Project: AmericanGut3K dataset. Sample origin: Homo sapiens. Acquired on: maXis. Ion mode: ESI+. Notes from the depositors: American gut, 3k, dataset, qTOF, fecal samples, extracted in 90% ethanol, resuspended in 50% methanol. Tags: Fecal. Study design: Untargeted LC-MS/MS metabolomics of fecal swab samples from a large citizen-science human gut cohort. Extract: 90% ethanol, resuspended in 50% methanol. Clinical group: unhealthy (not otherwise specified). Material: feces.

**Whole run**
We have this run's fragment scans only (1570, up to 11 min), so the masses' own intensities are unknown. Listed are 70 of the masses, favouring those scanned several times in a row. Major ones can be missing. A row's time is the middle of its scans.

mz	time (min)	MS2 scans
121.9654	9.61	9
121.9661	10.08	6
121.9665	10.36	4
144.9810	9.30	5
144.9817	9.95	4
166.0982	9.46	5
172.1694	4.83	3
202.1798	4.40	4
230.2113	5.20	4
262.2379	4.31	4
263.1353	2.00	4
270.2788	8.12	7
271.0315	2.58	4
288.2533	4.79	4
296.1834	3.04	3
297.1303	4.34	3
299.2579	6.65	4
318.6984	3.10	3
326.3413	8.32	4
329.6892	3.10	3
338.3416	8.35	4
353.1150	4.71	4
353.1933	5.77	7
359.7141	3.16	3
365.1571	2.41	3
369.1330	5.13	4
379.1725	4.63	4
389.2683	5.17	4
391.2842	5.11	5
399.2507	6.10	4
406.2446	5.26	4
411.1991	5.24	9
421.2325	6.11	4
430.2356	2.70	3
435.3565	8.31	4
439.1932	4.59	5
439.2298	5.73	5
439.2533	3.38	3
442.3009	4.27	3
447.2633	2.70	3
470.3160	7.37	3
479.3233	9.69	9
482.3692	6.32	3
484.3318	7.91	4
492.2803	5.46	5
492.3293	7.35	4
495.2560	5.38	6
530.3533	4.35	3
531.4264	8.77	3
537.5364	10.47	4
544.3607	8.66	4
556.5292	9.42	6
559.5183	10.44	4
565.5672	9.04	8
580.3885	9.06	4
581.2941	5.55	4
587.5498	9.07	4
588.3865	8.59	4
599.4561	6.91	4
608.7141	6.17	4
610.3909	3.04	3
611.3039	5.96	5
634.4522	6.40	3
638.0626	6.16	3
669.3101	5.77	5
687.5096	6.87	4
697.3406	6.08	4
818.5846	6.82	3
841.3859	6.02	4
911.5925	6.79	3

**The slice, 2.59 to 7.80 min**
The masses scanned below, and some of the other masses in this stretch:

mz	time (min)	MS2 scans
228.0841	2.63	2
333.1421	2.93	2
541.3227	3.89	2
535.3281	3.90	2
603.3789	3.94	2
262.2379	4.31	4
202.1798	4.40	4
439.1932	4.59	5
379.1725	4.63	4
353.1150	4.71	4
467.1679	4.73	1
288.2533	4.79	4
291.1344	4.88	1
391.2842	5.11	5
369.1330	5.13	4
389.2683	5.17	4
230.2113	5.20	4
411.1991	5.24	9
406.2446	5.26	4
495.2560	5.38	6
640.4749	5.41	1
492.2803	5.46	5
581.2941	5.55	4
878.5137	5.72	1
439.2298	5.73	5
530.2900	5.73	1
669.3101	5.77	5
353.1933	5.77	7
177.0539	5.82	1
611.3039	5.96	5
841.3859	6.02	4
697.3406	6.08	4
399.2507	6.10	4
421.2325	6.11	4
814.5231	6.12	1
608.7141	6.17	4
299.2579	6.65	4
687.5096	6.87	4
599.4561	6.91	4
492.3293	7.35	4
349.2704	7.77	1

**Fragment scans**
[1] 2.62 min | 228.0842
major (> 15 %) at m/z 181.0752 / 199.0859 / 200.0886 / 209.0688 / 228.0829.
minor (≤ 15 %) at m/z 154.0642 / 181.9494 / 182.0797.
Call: Ion formula probably C8H15NNaO5+. The call may need more than this one scan.

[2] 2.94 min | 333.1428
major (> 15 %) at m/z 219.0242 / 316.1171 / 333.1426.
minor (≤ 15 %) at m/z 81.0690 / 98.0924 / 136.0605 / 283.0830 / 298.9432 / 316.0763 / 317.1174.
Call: Ion formula probably C15H20F3N2O3+.

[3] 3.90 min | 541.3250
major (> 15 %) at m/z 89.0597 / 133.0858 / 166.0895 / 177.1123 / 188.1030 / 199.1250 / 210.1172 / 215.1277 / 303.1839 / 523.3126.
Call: Ion formula probably C25H49O12+. This scan alone may not settle the call. Confidence 0.71.
Annotated peaks:
523.3126 C25H47O11+ (loss of H2O)
215.1277 C11H19O4+
177.1123 C8H17O4+
133.0858 C6H13O3+
89.0597 C4H9O2+
Candidates for C25H48O12 [M+H]+, with the chance of each:
O=C(O)CCCCCCCC(=O)OCCOCCOCCOCCOCCOCCOCCOCCO (in silico): 12%
other: 88%

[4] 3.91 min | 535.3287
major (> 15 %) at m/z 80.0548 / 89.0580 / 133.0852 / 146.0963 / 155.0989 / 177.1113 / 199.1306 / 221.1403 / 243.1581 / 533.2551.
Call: Small ions: 146.0963 C10H12N+. Formula: undetermined. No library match.

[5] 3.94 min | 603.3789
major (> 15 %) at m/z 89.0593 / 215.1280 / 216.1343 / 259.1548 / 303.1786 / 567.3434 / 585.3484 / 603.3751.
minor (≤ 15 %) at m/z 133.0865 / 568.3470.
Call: Small ions: 133.0865 C6H13O3+, 89.0593 C4H9O2+. Formula: undetermined. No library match.

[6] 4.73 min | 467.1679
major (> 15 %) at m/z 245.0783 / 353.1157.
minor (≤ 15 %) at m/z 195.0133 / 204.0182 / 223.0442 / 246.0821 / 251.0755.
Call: Likely metal adduct ion. Confidence 0.59.

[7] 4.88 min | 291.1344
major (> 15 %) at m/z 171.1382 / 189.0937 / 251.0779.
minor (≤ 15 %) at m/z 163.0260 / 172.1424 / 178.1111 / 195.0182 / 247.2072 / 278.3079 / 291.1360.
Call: Small ions: 171.1382 C10H19O2+. Ranked ion formulas (unconfirmed): C15H19N2O4+, score 0.16. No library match.

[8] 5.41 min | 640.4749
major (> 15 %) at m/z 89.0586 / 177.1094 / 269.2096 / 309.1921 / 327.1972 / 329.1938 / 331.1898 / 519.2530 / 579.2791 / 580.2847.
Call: Small ions: 89.0586 C4H9O2+. Formula: undetermined. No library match.

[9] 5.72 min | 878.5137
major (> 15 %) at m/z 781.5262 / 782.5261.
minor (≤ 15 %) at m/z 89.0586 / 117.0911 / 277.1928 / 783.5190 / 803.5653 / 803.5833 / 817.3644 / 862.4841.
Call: Small ions: 117.0911 C6H13O2+, 89.0586 C4H9O2+. Formula: undetermined. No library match.

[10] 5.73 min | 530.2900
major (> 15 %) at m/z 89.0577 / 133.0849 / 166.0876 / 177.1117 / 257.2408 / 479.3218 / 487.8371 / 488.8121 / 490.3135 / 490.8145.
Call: Formula: undetermined. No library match.

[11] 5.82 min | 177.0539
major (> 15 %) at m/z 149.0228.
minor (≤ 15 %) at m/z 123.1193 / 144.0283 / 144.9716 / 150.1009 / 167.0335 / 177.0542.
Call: Losses from the precursor: C2H4 to 149.0228. Ranked ion formulas (unconfirmed): C8H11F2S+, score 0.56; C10H9O3+, score 0.44. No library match.

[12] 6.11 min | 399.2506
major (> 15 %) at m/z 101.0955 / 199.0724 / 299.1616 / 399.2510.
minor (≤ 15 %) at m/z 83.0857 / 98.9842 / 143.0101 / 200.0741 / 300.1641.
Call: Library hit: Tri(butoxyethyl)phosphate; C18H39O7P; [M+H]+; CCCCOCCOP(=O)(OCCOCCCC)OCCOCCCC. Stereochemistry is not determined.
Annotated peaks:
399.2510 precursor
299.1616 C12H28O6P+ (piece *OP(=O)(OCCOCCCC)OCCOCCCC)
199.0724 C6H16O5P+
143.0101 C2H8O5P+
101.0955 C6H13O+ (piece *CCOCCCC)
98.9842 H4O4P+
83.0857 C6H11+

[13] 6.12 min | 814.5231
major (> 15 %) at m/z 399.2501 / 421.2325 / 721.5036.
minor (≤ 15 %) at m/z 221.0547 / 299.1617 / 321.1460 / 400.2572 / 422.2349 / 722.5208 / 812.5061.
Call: Comes out with scan 12, and the two masses fit one molecule, C18H39O7P, as [M+H]+ there and [2M+NH4]+ here. Tentatively Tri(butoxyethyl)phosphate, CCCCOCCOP(=O)(OCCOCCCC)OCCOCCCC (C18H39O7P, [2M+NH4]+). This ion alone may not settle the call. Confidence 0.51.
Annotated peaks:
421.2325 C20H38O7P+

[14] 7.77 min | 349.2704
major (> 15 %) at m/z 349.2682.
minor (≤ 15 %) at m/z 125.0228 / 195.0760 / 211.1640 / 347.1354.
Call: Ion formula probably C20H38NaO3+. This ion alone may not settle the call.

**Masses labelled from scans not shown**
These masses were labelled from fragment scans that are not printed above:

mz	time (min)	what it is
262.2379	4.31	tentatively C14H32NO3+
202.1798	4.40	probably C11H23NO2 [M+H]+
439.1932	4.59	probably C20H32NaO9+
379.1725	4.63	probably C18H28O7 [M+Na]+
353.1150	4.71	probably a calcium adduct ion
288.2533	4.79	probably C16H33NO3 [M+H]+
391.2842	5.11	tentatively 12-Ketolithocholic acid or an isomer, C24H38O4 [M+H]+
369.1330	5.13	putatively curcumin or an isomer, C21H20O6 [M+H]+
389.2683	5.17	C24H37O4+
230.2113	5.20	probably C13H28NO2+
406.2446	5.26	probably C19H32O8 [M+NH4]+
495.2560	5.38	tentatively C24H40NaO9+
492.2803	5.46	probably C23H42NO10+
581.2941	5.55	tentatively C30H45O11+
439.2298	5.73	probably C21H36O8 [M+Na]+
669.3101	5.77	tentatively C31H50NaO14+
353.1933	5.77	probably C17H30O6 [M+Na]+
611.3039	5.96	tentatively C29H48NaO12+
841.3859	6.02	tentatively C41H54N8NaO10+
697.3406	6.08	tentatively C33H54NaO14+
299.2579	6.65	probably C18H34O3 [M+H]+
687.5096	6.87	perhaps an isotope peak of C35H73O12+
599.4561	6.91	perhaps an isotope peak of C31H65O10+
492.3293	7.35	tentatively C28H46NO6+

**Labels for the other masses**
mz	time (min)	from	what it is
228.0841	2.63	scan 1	tentatively C8H15NNaO5+
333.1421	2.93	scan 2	tentatively C15H20F3N2O3+
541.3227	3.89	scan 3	tentatively C25H49O12+, in a PEG-type series, so probably a contaminant
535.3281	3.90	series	likely a PEG-type polymer or detergent, in a series with steps of C2H4O
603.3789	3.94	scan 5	unknown
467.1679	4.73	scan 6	probably a metal adduct ion
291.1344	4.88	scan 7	unknown
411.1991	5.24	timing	probably [M+Na]+ of the molecule that gives 406.2446 (C19H32O8)
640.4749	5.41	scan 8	unknown
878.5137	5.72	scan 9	unknown
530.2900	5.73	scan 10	unknown
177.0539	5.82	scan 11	unknown
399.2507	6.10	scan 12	putatively Tri(butoxyethyl)phosphate, C18H39O7P [M+H]+, usually a lab contaminant
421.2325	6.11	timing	probably [M+Na]+ of the molecule that gives 399.2507 (putatively Tri(butoxyethyl)phosphate), usually a lab contaminant
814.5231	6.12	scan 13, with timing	probably [2M+NH4]+ of the molecule that gives 399.2507 (putatively Tri(butoxyethyl)phosphate), usually a lab contaminant
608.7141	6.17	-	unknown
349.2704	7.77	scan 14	tentatively C20H38NaO3+

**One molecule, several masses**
- At 5.26 min, 2 masses probably come from one molecule, C19H32O8: 406.2446 [M+NH4]+ and 411.1991 [M+Na]+.
- At 6.10 min, 3 masses probably come from one molecule, putatively Tri(butoxyethyl)phosphate (C18H39O7P), usually a lab contaminant: 399.2507 [M+H]+, 421.2325 [M+Na]+ and 814.5231 [2M+NH4]+.